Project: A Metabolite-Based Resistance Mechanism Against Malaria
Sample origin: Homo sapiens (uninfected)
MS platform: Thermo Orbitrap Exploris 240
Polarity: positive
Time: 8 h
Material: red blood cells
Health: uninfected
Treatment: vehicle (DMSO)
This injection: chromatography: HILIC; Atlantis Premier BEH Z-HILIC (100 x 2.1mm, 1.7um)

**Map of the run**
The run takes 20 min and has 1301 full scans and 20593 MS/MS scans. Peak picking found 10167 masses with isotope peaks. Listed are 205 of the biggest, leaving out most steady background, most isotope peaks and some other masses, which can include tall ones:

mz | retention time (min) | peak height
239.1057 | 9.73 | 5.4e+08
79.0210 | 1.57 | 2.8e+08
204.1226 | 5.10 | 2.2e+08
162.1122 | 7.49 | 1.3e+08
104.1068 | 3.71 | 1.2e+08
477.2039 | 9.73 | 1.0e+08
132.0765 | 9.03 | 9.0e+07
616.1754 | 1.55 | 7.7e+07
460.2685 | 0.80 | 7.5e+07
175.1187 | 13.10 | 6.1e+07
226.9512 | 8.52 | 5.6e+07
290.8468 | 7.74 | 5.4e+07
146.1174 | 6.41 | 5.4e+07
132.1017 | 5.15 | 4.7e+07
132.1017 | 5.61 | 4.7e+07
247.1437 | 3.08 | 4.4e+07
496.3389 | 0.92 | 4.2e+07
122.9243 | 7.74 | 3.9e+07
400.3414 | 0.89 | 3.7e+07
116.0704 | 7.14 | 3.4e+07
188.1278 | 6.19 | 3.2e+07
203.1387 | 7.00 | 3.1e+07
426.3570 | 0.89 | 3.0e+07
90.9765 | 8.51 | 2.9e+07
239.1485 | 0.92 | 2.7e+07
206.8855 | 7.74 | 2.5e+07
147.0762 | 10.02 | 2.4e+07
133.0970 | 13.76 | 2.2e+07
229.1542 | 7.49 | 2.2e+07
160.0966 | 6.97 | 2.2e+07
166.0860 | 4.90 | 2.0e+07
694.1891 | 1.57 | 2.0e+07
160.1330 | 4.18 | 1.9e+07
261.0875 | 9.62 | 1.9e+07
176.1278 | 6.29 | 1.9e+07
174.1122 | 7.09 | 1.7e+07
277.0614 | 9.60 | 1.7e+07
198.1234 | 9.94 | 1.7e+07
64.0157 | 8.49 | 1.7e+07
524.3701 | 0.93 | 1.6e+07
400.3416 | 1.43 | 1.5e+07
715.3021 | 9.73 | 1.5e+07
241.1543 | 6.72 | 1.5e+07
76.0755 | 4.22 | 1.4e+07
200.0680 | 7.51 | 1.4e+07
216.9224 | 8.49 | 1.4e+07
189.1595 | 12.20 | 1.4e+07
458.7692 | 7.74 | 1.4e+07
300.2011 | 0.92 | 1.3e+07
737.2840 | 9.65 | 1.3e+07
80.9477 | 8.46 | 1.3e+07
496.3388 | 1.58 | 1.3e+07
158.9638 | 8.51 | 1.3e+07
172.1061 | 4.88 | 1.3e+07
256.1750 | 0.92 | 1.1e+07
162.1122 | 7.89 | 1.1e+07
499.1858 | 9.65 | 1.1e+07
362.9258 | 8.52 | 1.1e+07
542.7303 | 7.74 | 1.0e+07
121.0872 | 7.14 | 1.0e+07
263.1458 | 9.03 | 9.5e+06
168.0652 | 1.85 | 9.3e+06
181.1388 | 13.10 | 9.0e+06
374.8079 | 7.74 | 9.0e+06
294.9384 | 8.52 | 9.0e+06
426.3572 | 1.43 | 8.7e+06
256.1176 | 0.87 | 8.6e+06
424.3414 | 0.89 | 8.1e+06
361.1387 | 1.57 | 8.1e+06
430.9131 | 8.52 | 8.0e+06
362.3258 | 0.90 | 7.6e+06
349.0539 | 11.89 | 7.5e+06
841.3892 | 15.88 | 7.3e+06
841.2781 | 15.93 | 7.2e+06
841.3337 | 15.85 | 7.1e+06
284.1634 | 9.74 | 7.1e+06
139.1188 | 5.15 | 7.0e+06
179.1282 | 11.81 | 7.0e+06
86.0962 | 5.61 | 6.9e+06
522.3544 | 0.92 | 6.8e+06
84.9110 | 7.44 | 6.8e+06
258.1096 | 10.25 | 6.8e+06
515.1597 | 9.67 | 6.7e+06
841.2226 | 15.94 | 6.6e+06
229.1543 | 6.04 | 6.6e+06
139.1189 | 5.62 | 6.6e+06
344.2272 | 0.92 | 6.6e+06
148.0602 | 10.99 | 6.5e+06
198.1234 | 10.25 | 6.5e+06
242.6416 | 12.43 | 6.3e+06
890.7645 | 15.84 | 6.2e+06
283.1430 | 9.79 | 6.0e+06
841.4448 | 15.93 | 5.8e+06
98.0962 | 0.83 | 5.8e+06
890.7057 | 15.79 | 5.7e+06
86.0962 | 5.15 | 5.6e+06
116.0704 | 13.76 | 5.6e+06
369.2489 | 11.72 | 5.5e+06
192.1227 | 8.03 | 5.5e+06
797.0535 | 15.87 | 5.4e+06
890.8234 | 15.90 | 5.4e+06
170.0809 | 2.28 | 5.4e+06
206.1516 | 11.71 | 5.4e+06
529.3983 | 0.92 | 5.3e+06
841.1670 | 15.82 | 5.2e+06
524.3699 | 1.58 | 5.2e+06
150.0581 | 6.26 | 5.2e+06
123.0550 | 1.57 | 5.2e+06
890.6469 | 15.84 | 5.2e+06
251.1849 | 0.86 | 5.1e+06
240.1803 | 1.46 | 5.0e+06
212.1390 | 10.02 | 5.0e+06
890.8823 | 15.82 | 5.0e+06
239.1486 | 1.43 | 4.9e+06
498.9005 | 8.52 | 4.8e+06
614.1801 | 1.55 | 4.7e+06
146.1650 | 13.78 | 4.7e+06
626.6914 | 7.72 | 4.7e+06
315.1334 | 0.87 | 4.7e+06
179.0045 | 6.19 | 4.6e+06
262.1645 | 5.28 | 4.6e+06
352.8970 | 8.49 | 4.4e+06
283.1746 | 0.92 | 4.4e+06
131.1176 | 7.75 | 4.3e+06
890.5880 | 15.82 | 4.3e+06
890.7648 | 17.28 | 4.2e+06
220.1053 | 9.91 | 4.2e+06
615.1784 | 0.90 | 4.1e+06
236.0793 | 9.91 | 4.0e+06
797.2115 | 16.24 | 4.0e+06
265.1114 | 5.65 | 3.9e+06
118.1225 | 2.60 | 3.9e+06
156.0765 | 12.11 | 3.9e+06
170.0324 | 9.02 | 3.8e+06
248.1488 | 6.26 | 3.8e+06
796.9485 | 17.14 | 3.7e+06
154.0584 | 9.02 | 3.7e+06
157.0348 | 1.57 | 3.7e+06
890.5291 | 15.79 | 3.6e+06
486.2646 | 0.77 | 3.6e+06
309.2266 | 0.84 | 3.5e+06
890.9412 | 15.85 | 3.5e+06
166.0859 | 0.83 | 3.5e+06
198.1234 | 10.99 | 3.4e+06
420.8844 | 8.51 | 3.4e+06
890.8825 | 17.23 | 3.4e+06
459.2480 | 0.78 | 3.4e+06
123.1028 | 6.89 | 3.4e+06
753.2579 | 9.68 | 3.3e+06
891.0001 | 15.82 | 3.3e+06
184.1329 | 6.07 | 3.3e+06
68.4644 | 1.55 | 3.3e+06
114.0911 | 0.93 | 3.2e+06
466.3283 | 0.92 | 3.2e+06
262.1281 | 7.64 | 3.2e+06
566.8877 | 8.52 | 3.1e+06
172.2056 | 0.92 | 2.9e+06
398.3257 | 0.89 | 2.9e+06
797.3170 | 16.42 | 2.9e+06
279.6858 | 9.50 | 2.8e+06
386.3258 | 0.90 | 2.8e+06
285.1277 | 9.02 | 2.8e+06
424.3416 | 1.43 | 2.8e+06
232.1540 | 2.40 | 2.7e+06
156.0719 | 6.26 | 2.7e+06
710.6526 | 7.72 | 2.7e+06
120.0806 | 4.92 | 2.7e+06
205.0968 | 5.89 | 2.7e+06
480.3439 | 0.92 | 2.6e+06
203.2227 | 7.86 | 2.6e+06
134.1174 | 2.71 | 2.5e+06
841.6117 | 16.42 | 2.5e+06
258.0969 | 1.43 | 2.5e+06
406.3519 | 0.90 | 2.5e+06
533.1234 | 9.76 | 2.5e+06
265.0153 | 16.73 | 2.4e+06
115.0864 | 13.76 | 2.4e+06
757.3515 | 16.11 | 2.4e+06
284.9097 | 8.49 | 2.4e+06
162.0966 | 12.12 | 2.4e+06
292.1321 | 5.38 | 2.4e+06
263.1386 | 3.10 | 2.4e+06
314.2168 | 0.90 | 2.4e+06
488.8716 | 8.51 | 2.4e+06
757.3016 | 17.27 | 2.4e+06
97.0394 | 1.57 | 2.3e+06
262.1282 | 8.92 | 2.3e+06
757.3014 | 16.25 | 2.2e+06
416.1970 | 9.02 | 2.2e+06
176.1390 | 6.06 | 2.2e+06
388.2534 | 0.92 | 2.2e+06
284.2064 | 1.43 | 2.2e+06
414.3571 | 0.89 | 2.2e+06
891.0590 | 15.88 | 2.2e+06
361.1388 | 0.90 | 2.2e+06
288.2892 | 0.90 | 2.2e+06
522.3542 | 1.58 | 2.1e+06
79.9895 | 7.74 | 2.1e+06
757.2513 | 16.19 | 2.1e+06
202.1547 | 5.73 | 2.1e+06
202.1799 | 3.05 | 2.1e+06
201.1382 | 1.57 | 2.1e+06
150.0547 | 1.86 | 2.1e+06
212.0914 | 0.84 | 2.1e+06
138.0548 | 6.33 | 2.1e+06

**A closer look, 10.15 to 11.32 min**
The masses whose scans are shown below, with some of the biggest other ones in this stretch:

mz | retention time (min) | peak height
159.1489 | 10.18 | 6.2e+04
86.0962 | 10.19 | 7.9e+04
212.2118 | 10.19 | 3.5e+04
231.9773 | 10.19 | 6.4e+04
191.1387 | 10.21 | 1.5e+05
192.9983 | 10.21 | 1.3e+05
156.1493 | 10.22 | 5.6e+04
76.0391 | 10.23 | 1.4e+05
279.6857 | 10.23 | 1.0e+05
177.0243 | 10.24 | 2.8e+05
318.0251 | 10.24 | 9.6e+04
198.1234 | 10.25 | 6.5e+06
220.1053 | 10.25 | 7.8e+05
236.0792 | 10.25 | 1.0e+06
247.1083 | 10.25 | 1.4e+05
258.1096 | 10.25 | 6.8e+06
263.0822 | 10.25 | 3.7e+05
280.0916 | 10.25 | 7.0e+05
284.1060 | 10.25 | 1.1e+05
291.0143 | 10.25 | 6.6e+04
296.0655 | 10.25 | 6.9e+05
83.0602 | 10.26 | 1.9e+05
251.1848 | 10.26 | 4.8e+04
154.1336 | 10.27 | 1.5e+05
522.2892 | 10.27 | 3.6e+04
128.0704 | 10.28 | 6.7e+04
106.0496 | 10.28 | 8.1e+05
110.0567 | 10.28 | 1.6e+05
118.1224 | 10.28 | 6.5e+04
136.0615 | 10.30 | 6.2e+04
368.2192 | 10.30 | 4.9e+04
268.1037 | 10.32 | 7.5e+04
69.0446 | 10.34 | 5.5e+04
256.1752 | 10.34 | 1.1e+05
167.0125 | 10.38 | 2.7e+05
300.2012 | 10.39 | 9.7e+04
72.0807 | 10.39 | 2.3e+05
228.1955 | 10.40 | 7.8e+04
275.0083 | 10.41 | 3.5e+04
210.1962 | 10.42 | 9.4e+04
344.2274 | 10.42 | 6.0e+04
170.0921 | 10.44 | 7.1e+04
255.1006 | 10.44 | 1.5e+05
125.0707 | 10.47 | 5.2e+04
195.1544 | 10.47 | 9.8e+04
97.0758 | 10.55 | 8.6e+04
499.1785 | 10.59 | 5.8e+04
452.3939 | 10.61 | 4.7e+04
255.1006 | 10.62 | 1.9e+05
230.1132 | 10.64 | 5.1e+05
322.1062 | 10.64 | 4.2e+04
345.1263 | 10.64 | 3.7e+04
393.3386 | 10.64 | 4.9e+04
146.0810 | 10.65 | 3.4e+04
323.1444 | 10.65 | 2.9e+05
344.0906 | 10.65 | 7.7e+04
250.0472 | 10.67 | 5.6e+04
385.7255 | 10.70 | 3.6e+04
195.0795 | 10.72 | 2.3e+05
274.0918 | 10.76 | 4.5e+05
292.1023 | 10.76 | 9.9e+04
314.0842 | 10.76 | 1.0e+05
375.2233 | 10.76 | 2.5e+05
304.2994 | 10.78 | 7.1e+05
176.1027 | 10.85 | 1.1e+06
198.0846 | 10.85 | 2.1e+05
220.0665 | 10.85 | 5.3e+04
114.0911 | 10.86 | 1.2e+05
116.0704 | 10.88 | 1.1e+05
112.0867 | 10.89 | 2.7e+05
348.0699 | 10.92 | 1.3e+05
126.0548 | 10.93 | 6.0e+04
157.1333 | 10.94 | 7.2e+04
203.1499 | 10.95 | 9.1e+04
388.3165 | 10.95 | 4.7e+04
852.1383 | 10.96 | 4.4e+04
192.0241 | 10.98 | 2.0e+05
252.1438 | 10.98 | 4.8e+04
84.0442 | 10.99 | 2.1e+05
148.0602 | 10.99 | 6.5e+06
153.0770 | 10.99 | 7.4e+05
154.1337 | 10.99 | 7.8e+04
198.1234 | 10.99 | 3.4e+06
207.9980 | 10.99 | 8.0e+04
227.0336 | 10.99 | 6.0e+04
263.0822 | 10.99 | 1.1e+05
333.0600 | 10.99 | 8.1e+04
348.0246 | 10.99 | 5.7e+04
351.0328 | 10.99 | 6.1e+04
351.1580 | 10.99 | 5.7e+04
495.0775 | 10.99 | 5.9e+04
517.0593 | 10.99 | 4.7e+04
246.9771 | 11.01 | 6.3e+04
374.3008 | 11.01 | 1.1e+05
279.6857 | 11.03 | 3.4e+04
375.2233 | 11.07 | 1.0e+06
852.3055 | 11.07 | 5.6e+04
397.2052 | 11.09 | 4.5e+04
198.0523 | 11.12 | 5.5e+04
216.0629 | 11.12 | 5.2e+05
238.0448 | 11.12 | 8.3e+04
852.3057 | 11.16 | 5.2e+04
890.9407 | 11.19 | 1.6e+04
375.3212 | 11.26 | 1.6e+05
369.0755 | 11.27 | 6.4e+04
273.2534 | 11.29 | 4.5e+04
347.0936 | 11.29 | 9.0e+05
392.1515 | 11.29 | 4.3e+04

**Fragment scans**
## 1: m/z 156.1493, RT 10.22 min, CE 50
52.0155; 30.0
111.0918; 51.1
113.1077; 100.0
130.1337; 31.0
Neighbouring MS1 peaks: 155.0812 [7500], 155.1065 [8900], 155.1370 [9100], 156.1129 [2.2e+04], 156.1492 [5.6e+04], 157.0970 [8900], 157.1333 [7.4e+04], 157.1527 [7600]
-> Tentatively 1-Ethyl-3-(3-dimethylaminopropyl)carbodiimide, CCN=C=NCCCN(C)C (C8H17N3, [M+H]+).
Peaks:
111.0918 C6H11N2+ (loss of C2H7N)
113.1077 C6H13N2+ (loss of C2H5N)
130.1337 C6H16N3+ (loss of C2H2)
Ranked candidates for C8H17N3 [M+H]+:
1-Ethyl-3-(3-dimethylaminopropyl)carbodiimide, CCN=C=NCCCN(C)C (56%)
2-(2-propyl-4,5-dihydroimidazol-1-yl)ethanamine, CCCC1=NCCN1CCN (6%)
1,4-dimethyl-3-propyl-5,6-dihydro-1,2,4-triazine, CCCC1=NN(C)CCN1C (5%)
something else (33%)

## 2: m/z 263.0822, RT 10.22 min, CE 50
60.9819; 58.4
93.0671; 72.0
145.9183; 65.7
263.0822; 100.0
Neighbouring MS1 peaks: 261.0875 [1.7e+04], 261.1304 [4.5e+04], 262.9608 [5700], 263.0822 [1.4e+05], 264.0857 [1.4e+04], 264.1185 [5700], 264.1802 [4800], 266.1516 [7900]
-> Best ion formula, uncertain: C8H20KN2O3S+. This ion alone may not settle the call.

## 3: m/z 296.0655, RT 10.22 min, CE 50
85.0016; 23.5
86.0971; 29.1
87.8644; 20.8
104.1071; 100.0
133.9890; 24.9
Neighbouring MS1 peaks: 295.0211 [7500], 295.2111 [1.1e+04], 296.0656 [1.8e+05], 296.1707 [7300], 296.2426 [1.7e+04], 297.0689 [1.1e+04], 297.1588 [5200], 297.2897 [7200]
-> [M+K]+ of C8H20NO6P; a weak lead is Glycero-3-phosphocholine, C[N+](C)(C)CCOP(=O)([O-])OCC(O)CO or something close to it.
Peaks:
86.0971 C5H12N+
104.1071 C5H14NO+
Ranked candidates for C8H20NO6P [M+K]+:
Glycero-3-phosphocholine, C[N+](C)(C)CCOP(=O)([O-])OCC(O)CO (49%)
something else (51%)

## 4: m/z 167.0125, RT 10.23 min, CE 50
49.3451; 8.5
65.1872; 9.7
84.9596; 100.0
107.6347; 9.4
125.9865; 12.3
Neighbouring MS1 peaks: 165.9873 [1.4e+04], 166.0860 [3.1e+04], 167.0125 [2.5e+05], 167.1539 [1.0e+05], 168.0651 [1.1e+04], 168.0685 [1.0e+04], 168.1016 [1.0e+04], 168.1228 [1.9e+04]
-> Reads as inorganic or metal-containing ion. This scan alone may not settle the call.

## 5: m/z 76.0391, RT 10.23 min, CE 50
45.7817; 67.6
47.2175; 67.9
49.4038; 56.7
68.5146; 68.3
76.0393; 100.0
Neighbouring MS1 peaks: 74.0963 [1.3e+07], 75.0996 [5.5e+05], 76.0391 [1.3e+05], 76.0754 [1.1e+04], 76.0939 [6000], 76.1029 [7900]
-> Best ion formula, uncertain: C2H6NO2+. This scan alone may not settle the call. Much of the strong signal is not assigned to this ion.

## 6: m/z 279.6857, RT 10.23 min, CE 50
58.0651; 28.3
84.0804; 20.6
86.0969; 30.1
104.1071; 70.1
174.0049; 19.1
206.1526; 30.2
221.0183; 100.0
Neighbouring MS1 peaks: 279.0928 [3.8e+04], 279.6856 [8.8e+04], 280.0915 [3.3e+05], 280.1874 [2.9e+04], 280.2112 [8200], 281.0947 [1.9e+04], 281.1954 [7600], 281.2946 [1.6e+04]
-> By mass alone: 58.0651 C3H8N+. The spectrum may be mixed.

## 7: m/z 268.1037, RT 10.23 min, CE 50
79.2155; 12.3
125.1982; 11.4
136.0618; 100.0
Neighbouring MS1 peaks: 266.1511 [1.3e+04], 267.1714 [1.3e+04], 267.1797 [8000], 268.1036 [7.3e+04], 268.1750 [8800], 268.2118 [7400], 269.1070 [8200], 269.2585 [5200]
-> Composition C10H14N5O4+; not identified further. This scan alone may not settle the call.
Peaks:
136.0618 C5H6N5+
Ranked candidates for C10H13N5O4 [M+H]+:
2-(hydroxymethyl)-5-(2-imino-1H-purin-9-yl)oxolane-3,4-diol, N=c1nc2c(c[nH]1)ncn2C1OC(CO)C(O)C1O (14%)
2-(6-aminopurin-9-yl)oxane-3,4,5-triol, Nc1ncnc2c1ncn2C1OCC(O)C(O)C1O (4%)
Adenosine, Nc1ncnc2c1ncn2C1OC(CO)C(O)C1O (3%)
something else (79%)

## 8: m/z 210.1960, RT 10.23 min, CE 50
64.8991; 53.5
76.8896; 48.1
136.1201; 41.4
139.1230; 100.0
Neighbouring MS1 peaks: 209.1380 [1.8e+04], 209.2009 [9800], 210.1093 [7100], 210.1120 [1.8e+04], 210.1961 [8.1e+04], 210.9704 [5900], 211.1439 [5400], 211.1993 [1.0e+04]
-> Composition C12H24N3+; not identified further. This scan alone may not settle the call. Much of the strong signal is not assigned to this ion.

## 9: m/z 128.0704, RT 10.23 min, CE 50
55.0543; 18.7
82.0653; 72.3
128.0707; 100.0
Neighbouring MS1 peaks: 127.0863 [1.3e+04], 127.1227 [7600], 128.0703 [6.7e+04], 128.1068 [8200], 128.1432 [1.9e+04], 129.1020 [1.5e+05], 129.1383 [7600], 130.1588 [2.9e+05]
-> Composition C6H10NO2+; not identified further.
Peaks:
55.0543 C4H7+ (loss of C2H3NO2)
82.0653 C5H8N+ (loss of CH2O2)
128.0707 C6H10NO2+ precursor
Ranked candidates:
O=C(O)C1=NCCCC1 as [M+H]+ (31%)
Isoguvacine, O=C(O)C1=CCNCC1 as [M+H]+ (7%)
O=C(O)C1CCC(O)CN1 as [M+H-H2O]+ (4%)
4-Methylene-proline, C=C1CNC(C(=O)O)C1 as [M+H]+ (4%)
something else (54%)

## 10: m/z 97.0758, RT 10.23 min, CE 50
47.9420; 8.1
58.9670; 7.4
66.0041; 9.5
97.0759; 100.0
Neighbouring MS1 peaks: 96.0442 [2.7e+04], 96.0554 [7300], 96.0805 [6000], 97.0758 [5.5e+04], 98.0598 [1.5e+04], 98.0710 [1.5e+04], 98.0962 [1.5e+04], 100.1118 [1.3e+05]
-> Best ion formula, uncertain: C5H9N2+.

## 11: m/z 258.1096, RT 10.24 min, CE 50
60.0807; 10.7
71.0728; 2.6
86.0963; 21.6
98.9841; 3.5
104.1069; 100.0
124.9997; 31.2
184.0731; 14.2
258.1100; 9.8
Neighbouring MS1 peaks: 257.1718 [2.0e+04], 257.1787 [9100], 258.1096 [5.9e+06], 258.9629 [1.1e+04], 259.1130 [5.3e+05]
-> Appears at about the same time as scan 3, and together they fit one molecule, C8H20NO6P, as [M+K]+ there and [M+H]+ here. Glycero-3-phosphocholine, C8H20NO6P, [M+H]+, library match (level 2). SMILES P(=O)([O-])(OCC[N+](C)(C)C)OCC(O)CO. (Lipids and lipid-like molecules / Glycerophospholipids).
Peaks:
60.0807 C3H10N+
86.0963 C5H12N+
98.9841 H4O4P+
104.1069 C5H14NO+
124.9997 C2H6O4P+
184.0731 C5H15NO4P+ (loss of C3H6O2)
258.1100 C8H21NO6P+ precursor

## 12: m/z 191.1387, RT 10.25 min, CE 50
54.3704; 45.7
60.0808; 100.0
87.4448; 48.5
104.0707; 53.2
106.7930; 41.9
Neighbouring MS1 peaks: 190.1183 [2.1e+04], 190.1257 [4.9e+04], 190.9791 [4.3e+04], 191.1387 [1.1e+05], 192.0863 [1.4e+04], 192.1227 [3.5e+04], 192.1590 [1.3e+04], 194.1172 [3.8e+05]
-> Ion C8H19N2O3+, likely [M+H]+ of C8H18N2O3; structure open. Class: Carboxylic acids and derivatives.
Peaks:
60.0808 C3H10N+
104.0707 C4H10NO2+ (loss of C4H9NO)

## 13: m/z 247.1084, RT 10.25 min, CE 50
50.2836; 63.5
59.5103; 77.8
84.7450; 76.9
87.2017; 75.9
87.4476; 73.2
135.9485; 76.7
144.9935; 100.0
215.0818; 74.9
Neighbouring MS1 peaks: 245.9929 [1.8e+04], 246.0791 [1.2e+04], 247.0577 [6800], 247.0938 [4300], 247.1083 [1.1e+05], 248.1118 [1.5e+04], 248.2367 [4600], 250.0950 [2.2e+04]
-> Composition C8H20N2NaO3S+; not identified further. This ion alone may not settle the call. Much of the strong signal is not assigned to this ion.

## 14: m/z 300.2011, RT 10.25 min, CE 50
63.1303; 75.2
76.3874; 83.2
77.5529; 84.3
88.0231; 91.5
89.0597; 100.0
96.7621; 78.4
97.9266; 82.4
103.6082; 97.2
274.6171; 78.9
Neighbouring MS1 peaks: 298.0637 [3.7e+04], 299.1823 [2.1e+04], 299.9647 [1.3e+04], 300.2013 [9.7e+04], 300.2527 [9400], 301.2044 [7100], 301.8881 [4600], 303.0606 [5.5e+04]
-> Best ion formula, uncertain: C12H30NO7+. This ion alone may not settle the call. Much of the strong signal is not assigned to this ion.

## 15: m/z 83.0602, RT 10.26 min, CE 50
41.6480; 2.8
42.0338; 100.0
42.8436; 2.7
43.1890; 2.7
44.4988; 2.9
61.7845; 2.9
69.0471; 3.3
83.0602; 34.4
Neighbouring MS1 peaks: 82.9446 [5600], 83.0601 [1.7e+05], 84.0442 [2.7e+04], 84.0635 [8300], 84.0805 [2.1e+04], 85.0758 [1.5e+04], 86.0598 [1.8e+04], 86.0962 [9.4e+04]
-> Composition C4H7N2+; not identified further. This scan alone may not settle the call.
Peaks:
42.0338 C2H4N+ (loss of C2H3N)
83.0602 C4H7N2+ precursor

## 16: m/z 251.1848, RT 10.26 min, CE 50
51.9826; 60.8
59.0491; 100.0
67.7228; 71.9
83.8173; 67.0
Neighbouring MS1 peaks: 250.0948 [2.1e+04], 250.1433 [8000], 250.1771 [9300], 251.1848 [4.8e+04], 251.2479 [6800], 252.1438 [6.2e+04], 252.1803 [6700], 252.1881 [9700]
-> Best ion formula, uncertain: C12H27O5+. This scan alone may not settle the call. Much of the strong signal is not assigned to this ion.

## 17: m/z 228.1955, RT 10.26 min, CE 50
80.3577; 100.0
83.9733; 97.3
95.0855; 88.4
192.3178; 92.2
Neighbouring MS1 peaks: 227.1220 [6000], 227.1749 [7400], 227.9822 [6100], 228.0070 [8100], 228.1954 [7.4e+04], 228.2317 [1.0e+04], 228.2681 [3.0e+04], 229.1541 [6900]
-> Composition C13H26NO2+; not identified further. This scan alone may not settle the call. Much of the strong signal is not assigned to this ion.

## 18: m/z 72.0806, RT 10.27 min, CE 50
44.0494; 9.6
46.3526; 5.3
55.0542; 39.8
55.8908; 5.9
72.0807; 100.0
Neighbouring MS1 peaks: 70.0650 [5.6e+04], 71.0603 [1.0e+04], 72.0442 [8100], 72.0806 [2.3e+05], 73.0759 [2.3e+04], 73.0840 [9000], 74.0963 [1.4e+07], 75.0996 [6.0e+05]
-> Ion C4H10N+, likely [M+H]+ of C4H9N; structure open.
Peaks:
44.0494 C2H6N+ (loss of C2H4)
55.0542 C4H7+ (loss of NH3)
72.0807 C4H10N+ precursor
Ranked candidates for C4H9N [M+H]+:
Pyrrolidine, C1CCNC1 (18%)
something else (82%)

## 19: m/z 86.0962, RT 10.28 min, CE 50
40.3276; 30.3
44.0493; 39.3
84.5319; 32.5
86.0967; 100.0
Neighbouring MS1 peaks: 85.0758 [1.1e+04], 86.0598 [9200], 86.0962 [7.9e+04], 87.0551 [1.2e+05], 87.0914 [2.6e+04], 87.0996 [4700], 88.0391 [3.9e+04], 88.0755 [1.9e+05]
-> Composition C5H12N+; not identified further. This scan alone may not settle the call.

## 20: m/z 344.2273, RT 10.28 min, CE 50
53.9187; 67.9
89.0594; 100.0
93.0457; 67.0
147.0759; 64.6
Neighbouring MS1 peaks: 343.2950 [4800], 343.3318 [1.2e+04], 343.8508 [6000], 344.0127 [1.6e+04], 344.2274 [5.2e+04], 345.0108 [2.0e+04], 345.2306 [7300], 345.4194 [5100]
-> Tentatively heptaethylene glycol, OCCOCCOCCOCCOCCOCCOCCO (C14H30O8, [M+NH4]+). Much of the strong signal is not assigned to this ion.

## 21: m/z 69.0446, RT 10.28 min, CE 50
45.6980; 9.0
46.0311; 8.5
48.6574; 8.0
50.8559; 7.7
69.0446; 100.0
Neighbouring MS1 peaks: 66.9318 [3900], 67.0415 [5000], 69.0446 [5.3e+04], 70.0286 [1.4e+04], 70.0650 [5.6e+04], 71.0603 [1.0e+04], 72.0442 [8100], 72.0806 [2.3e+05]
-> Composition C3H5N2+; not identified further. This ion alone may not settle the call.

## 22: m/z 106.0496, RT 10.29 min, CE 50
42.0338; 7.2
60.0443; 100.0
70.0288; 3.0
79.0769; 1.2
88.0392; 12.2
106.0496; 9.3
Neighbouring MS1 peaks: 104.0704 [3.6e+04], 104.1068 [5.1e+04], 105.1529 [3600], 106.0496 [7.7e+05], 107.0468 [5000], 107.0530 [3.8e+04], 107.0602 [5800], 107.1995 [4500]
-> [M+H]+ of C3H7NO3, probably SERINE, NC(CO)C(=O)O. Class: Carboxylic acids and derivatives.
Peaks:
42.0338 C2H4N+ (loss of CH2O2 + H2O)
60.0443 C2H6NO+ (loss of CH2O2)
88.0392 C3H6NO2+ (loss of H2O)
106.0496 C3H8NO3+ precursor
Ranked candidates for C3H7NO3 [M+H]+:
SERINE, NC(CO)C(=O)O (85%)
something else (15%)

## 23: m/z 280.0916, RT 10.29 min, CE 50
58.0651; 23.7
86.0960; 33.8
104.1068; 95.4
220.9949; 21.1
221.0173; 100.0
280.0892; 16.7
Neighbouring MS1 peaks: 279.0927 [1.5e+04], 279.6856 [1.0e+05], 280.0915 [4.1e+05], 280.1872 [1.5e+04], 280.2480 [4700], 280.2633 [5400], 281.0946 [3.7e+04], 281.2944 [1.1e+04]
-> Comes out with scan 11, and together they fit one molecule, C8H20NO6P, as [M+H]+ there and [M+Na]+ here. [M+Na]+ of C8H20NO6P, probably Glycero-3-phosphocholine, C[N+](C)(C)CCOP(=O)([O-])OCC(O)CO. Class: Glycerophospholipids.
Peaks:
58.0651 C3H8N+ dimethyliminium
86.0960 C5H12N+
104.1068 C5H14NO+ choline
280.0892 C8H20NNaO6P+ precursor
Ranked candidates for C8H20NO6P [M+Na]+:
Glycero-3-phosphocholine, C[N+](C)(C)CCOP(=O)([O-])OCC(O)CO (73%)
beta-glycerylphosphocholine, C[N+](C)(C)CCOP(=O)([O-])OC(CO)CO (7%)
something else (20%)

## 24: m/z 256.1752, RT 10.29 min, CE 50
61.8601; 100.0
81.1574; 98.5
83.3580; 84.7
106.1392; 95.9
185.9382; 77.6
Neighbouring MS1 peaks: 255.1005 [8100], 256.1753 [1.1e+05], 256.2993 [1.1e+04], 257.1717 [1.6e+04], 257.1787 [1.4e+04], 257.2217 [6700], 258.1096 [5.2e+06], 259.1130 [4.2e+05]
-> Best ion formula, uncertain: C10H26NO6+. This ion alone may not settle the call. Much of the strong signal is not assigned to this ion.

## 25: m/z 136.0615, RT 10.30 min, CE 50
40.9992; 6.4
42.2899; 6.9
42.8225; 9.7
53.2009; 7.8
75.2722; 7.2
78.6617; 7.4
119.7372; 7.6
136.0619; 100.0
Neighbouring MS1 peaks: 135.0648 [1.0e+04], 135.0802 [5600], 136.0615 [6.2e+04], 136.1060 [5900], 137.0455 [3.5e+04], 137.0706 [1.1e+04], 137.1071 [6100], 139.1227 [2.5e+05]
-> Composition C5H6N5+; not identified further. This scan alone may not settle the call.

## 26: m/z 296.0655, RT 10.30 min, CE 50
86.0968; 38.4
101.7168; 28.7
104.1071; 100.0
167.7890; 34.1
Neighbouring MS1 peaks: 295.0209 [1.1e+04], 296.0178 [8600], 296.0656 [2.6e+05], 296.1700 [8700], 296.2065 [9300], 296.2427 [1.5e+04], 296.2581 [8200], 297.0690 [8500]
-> Elutes with scan 11, and together they fit one molecule, C8H20NO6P, as [M+H]+ there and [M+K]+ here. Tentatively Glycero-3-phosphocholine, C[N+](C)(C)CCOP(=O)([O-])OCC(O)CO (C8H20NO6P, [M+K]+).
Peaks:
86.0968 C5H12N+
104.1071 C5H14NO+
Ranked candidates for C8H20NO6P [M+K]+:
Glycero-3-phosphocholine, C[N+](C)(C)CCOP(=O)([O-])OCC(O)CO (55%)
something else (45%)

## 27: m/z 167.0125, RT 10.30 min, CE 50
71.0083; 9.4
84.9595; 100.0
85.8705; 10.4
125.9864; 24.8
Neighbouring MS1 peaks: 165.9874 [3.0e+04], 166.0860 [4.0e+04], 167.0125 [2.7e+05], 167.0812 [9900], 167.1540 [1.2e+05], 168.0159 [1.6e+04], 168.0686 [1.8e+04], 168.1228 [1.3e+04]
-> Reads as inorganic or metal-containing ion.

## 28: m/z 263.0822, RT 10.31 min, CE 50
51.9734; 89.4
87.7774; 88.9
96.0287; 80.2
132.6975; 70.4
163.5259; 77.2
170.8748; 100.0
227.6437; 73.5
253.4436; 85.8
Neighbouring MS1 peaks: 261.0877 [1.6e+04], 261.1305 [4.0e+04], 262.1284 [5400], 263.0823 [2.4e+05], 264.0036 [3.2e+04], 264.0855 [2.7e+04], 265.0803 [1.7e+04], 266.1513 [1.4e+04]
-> Best ion formula, uncertain: C8H20KN2O3S+. This ion alone may not settle the call. Much of the strong signal is not assigned to this ion.

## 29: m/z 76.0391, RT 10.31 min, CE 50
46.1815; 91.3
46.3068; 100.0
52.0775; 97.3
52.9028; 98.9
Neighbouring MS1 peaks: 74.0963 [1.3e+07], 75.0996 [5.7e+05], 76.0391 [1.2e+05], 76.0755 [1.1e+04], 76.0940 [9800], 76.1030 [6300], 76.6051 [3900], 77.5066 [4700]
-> Best ion formula, uncertain: C2H6NO2+. This scan alone may not settle the call. Much of the strong signal is not assigned to this ion.

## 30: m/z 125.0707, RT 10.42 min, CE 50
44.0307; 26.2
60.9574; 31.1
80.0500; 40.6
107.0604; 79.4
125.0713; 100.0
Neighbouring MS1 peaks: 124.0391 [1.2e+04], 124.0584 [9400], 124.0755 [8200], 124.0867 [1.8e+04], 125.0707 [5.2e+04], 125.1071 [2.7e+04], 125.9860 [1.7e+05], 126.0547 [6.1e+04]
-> Ion C6H9N2O+, likely [M+H]+ of C6H8N2O; structure open.
Peaks:
80.0500 C5H6N+ (loss of CH3NO)
107.0604 C6H7N2+ (loss of H2O)
125.0713 C6H9N2O+ precursor
Ranked candidates for C6H8N2O [M+H]+:
2,4-diaminophenol, Nc1ccc(O)c(N)c1 (35%)
something else (65%)

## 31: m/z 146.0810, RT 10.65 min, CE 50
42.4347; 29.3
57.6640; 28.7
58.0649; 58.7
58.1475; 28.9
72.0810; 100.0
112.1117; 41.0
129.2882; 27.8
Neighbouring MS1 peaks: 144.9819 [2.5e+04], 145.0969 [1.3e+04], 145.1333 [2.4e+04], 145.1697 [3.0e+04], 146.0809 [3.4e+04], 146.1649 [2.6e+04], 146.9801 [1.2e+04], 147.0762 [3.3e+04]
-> Ion C6H12NO3+, likely [M+H]+ of C6H11NO3; structure open. Class: Carboxylic acids and derivatives. The spectrum may be mixed.
Peaks:
58.0649 C3H8N+ (loss of C3H4O3)
72.0810 C4H10N+ (loss of C2H2O3)

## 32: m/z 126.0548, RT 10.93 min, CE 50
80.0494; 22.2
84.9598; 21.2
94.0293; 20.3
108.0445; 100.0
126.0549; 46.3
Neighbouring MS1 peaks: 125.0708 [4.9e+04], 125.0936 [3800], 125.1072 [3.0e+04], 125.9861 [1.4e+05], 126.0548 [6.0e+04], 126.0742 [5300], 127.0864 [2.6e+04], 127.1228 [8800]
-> Ion C6H8NO2+, likely [M+H]+ of C6H7NO2; structure open.
Peaks:
80.0494 C5H6N+ (loss of CH2O2)
94.0293 C5H4NO+ (loss of CH4O)
108.0445 C6H6NO+ (loss of H2O)
126.0549 C6H8NO2+ precursor

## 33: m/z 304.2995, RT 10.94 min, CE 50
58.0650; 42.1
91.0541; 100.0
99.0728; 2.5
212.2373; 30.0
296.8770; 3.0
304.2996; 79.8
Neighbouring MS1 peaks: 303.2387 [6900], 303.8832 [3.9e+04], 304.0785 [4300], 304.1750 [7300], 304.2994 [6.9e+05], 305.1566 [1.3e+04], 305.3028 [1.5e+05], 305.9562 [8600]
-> Composition C21H38N+; not identified further. Class: Benzene and substituted derivatives.
Peaks:
58.0650 C3H8N+
91.0541 C7H7+
212.2373 C14H30N+ (loss of C7H8)
304.2996 C21H38N+ precursor

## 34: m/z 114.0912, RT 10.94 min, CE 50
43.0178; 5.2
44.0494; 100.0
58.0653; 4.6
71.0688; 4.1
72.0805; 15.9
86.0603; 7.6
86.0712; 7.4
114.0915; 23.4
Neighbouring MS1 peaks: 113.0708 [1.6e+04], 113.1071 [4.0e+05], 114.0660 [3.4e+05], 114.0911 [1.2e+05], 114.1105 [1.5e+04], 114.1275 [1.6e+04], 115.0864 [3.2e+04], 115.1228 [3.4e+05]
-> Composition C6H12NO+; not identified further.
Peaks:
43.0178 C2H3O+ (loss of C4H9N)
44.0494 C2H6N+ (loss of C4H6O)
58.0653 C3H8N+ (loss of C3H4O)
72.0805 C4H10N+ (loss of C2H2O)
86.0603 C4H8NO+ (loss of C2H4)
114.0915 C6H12NO+ precursor

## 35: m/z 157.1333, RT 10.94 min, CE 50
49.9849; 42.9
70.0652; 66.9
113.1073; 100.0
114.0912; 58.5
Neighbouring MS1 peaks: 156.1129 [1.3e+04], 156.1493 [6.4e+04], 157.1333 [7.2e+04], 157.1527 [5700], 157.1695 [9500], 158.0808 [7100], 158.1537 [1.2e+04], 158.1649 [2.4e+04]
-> Ion C8H17N2O+, likely [M+H]+ of C8H16N2O; structure open.
Peaks:
70.0652 C4H8N+ (loss of C4H9NO)
113.1073 C6H13N2+ (loss of C2H4O)
114.0912 C6H12NO+ (loss of C2H5N)

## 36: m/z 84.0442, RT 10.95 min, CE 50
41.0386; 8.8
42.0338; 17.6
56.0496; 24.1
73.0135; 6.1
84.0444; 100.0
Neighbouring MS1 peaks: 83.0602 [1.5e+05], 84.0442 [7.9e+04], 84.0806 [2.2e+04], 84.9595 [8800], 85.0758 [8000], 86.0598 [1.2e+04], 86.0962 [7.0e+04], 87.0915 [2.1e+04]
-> Composition C4H6NO+; not identified further. May be an in-source fragment.
Peaks:
41.0386 C3H5+ (loss of HNCO)
42.0338 C2H4N+ (loss of C2H2O)
56.0496 C3H6N+ (loss of CO)
84.0444 C4H6NO+ precursor

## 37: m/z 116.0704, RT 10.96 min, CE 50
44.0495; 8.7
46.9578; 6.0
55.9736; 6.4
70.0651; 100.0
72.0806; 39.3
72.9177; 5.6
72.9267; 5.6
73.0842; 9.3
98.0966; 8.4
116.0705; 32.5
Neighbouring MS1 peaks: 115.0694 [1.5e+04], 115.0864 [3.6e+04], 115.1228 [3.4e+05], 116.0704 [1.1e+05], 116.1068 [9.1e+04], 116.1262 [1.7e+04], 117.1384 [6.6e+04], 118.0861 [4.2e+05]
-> Composition C5H10NO2+; not identified further. Class: Carboxylic acids and derivatives. May be an in-source fragment.
Peaks:
44.0495 C2H6N+ (loss of C3H4O2)
70.0651 C4H8N+ (loss of CH2O2)
72.0806 C4H10N+ (loss of CO2)
116.0705 C5H10NO2+ precursor

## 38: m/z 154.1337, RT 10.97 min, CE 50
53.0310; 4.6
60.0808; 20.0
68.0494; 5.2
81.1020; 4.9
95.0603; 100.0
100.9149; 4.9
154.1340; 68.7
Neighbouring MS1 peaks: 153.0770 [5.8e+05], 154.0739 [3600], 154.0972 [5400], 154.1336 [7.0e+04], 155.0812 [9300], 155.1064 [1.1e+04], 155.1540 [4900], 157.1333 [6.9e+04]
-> Composition C8H16N3+; not identified further. May be an in-source fragment.
Peaks:
60.0808 C3H10N+ (loss of C5H6N2)
68.0494 C4H6N+ (loss of C4H10N2)
95.0603 C5H7N2+ (loss of C3H9N)
154.1340 C8H16N3+ precursor

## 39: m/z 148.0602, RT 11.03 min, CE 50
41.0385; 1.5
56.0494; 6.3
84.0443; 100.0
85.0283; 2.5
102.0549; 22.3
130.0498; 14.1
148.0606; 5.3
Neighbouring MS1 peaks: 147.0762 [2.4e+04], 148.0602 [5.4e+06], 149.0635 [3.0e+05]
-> C5H9NO4, seen as [M+H]+. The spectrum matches glutamic acid, NC(CCC(=O)O)C(=O)O (MSI level 2). A positional isomer or stereoisomer could give the same spectrum. (Carboxylic acids and derivatives).
Peaks:
56.0494 C3H6N+ (loss of C2H4O4)
84.0443 C4H6NO+ (loss of CH2O2 + H2O)
85.0283 C4H5O2+ (loss of CH5NO2)
102.0549 C4H8NO2+ (loss of CH2O2)
130.0498 C5H8NO3+ (loss of H2O)
148.0606 C5H10NO4+ precursor

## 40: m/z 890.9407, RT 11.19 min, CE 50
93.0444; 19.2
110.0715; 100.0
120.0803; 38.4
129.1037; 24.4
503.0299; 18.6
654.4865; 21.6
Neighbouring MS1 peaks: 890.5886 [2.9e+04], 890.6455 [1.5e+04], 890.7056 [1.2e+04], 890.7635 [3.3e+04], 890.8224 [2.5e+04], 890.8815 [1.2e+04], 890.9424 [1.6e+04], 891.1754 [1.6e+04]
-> By mass alone: 120.0803 C8H10N+, 110.0715 C5H8N3+, 93.0444 C5H5N2+. The spectrum may be mixed.

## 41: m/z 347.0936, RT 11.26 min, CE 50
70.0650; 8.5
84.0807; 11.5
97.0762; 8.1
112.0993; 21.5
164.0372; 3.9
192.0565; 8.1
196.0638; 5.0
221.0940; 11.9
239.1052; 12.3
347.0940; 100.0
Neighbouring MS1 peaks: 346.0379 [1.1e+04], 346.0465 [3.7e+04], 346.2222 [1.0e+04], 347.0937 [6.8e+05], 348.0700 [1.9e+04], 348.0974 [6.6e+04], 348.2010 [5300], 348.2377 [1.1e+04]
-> Ion C10H23N2O7S2+, likely [M+H]+ of C10H22N2O7S2; structure open. Class: Diazinanes.
Peaks:
70.0650 C4H8N+
84.0807 C5H10N+
97.0762 C5H9N2+
164.0372 C5H10NO3S+
196.0638 C6H14NO4S+
239.1052 C8H19N2O4S+
347.0940 C10H23N2O7S2+ precursor
Ranked candidates for C10H22N2O7S2 [M+H]+:
O=S(=O)(O)CCOCCN1CCN(CCS(=O)(=O)O)CC1 (in silico) (21%)
O=S(=O)(O)CCOS(=O)(=O)CCN1CCN(CCO)CC1 (5%)
something else (74%)

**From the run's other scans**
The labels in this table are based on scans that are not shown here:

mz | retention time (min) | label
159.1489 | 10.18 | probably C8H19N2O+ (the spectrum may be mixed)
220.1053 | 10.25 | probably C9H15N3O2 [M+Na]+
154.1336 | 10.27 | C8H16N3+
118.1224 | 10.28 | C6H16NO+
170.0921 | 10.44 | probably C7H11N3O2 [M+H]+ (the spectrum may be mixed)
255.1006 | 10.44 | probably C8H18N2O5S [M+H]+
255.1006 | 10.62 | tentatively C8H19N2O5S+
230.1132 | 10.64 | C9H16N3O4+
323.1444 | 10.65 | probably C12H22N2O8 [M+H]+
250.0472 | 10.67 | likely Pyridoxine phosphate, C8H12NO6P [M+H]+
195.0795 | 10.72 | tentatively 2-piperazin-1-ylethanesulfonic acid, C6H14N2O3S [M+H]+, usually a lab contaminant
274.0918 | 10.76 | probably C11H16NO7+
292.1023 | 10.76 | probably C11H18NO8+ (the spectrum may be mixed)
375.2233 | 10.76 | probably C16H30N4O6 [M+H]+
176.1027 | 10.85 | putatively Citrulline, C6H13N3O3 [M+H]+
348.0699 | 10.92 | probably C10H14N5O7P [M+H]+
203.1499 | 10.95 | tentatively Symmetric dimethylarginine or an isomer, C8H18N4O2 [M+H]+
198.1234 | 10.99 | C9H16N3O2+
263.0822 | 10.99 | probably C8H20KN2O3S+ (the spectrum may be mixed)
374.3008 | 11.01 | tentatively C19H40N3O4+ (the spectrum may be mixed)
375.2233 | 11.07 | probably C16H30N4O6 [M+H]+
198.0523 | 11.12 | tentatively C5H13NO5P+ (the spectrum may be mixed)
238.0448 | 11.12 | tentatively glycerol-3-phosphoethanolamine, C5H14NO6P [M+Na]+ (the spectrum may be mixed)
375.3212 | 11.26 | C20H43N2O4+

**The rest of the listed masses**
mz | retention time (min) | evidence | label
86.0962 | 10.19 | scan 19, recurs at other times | probably C5H12N+ (perhaps background, or a peak's tail)
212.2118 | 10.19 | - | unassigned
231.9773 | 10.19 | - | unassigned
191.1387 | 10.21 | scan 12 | probably C8H18N2O3 [M+H]+
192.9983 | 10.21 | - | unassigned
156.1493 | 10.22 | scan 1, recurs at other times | tentatively 1-Ethyl-3-(3-dimethylaminopropyl)carbodiimide, C8H17N3 [M+H]+ (perhaps background, or a peak's tail)
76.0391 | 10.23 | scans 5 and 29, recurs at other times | tentatively C2H6NO2+ (the spectrum may be mixed) (perhaps background, or a peak's tail)
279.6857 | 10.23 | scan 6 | unassigned
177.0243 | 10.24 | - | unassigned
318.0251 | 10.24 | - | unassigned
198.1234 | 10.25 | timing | probably [M+H]+ of the molecule that gives 220.1053 (C9H15N3O2)
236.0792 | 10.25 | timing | probably [M+K]+ of the molecule that gives 220.1053 (C9H15N3O2)
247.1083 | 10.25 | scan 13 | probably C8H20N2NaO3S+ (the spectrum may be mixed)
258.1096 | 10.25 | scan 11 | putatively Glycero-3-phosphocholine, C8H20NO6P [M+H]+
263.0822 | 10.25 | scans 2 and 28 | tentatively C8H20KN2O3S+
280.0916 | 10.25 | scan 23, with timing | probably [M+Na]+ of the molecule that gives 258.1096 (putatively Glycero-3-phosphocholine)
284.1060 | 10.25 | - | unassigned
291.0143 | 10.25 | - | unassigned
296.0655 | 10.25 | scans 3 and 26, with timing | probably [M+K]+ of the molecule that gives 258.1096 (putatively Glycero-3-phosphocholine)
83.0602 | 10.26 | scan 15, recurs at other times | probably C4H7N2+ (perhaps background, or a peak's tail)
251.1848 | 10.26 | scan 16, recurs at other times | tentatively C12H27O5+ (the spectrum may be mixed) (perhaps background, or a peak's tail)
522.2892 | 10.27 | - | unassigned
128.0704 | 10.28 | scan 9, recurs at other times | C6H10NO2+ (perhaps background, or a peak's tail)
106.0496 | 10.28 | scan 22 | likely SERINE, C3H7NO3 [M+H]+
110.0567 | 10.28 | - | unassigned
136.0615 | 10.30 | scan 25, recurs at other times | probably C5H6N5+ (perhaps background, or a peak's tail)
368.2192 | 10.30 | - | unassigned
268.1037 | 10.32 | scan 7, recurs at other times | probably C10H14N5O4+ (perhaps background, or a peak's tail)
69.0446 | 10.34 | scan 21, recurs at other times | probably C3H5N2+ (perhaps background, or a peak's tail)
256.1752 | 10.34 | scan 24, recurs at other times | tentatively C10H26NO6+ (the spectrum may be mixed) (perhaps background, or a peak's tail)
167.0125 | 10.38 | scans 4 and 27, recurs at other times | probably an inorganic or metal-containing ion (perhaps background, or a peak's tail)
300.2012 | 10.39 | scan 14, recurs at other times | tentatively C12H30NO7+ (the spectrum may be mixed) (perhaps background, or a peak's tail)
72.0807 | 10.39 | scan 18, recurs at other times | probably C4H9N [M+H]+ (perhaps background, or a peak's tail)
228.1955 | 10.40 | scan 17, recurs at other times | probably C13H26NO2+ (the spectrum may be mixed) (perhaps background, or a peak's tail)
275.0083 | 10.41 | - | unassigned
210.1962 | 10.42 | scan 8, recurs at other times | probably C12H24N3+ (the spectrum may be mixed) (perhaps background, or a peak's tail)
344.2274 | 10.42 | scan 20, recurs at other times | tentatively heptaethylene glycol, C14H30O8 [M+NH4]+ (the spectrum may be mixed), usually a lab contaminant (perhaps background, or a peak's tail)
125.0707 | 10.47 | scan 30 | probably C6H8N2O [M+H]+
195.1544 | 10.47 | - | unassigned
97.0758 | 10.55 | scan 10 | tentatively C5H9N2+
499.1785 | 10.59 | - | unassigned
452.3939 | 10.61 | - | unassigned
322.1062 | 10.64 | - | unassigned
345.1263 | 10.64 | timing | probably [M+Na]+ of the molecule that gives 323.1444 (C12H22N2O8)
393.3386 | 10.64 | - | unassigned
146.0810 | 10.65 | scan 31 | probably C6H11NO3 [M+H]+ (the spectrum may be mixed)
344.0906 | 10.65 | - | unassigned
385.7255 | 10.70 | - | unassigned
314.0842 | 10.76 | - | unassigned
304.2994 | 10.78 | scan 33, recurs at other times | C21H38N+ (perhaps background, or a peak's tail)
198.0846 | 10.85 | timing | probably [M+Na]+ of the molecule that gives 176.1027 (putatively Citrulline)
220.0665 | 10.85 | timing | probably [M+2Na-H]+ of the molecule that gives 176.1027 (putatively Citrulline)
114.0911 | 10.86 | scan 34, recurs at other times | C6H12NO+ (perhaps background, or a peak's tail)
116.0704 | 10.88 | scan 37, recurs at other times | C5H10NO2+ (perhaps background, or a peak's tail)
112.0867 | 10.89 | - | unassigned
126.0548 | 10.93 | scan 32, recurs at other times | probably C6H7NO2 [M+H]+ (perhaps background, or a peak's tail)
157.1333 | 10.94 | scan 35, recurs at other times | probably C8H16N2O [M+H]+ (perhaps background, or a peak's tail)
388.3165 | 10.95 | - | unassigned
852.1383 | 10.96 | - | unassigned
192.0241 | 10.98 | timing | probably [M+2Na-H]+ of the molecule that gives 148.0602 (putatively glutamic acid)
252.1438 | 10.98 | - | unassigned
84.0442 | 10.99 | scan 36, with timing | C4H6NO+, probably an in-source fragment of the molecule that gives 148.0602 (putatively glutamic acid)
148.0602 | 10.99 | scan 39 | putatively glutamic acid, C5H9NO4 [M+H]+
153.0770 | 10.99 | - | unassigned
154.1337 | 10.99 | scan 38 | C8H16N3+
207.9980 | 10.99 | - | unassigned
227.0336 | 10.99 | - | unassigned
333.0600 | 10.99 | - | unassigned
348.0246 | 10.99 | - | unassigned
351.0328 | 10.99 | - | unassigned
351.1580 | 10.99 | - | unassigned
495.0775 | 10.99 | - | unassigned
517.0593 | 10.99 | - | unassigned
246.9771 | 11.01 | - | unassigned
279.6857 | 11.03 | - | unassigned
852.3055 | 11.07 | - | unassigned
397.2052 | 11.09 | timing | probably [M+Na]+ of the molecule that gives 375.2233 (C16H30N4O6)
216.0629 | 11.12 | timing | probably [M+H]+ of the molecule that gives 238.0448 (tentatively glycerol-3-phosphoethanolamine)
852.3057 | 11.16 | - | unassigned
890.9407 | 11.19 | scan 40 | unassigned
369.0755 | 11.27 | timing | probably [M+Na]+ of the molecule that gives 347.0936 (C10H22N2O7S2)
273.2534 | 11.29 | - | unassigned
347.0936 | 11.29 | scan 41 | probably C10H22N2O7S2 [M+H]+
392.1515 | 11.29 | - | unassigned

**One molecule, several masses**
- At 10.25 min, 3 masses probably come from one molecule, putatively Glycero-3-phosphocholine (C8H20NO6P): 258.1096 [M+H]+, 280.0916 [M+Na]+ and 296.0655 [M+K]+.
- At 10.25 min, 3 masses probably come from one molecule, C9H15N3O2: 220.1053 [M+Na]+, 198.1234 [M+H]+ and 236.0792 [M+K]+.
- At 10.65 min, 2 masses probably come from one molecule, C12H22N2O8: 323.1444 [M+H]+ and 345.1263 [M+Na]+.
- At 10.85 min, 3 masses probably come from one molecule, putatively Citrulline (C6H13N3O3): 176.1027 [M+H]+, 198.0846 [M+Na]+ and 220.0665 [M+2Na-H]+.
- At 10.99 min, 3 masses probably come from one molecule, putatively glutamic acid (C5H9NO4): 148.0602 [M+H]+, 192.0241 [M+2Na-H]+ and 84.0442 fragment.
- At 11.07 min, 2 masses probably come from one molecule, C16H30N4O6: 375.2233 [M+H]+ and 397.2052 [M+Na]+.
- At 11.12 min, 2 masses probably come from one molecule, tentatively glycerol-3-phosphoethanolamine (C5H14NO6P): 238.0448 [M+Na]+ and 216.0629 [M+H]+.
- At 11.29 min, 2 masses probably come from one molecule, C10H22N2O7S2: 347.0936 [M+H]+ and 369.0755 [M+Na]+.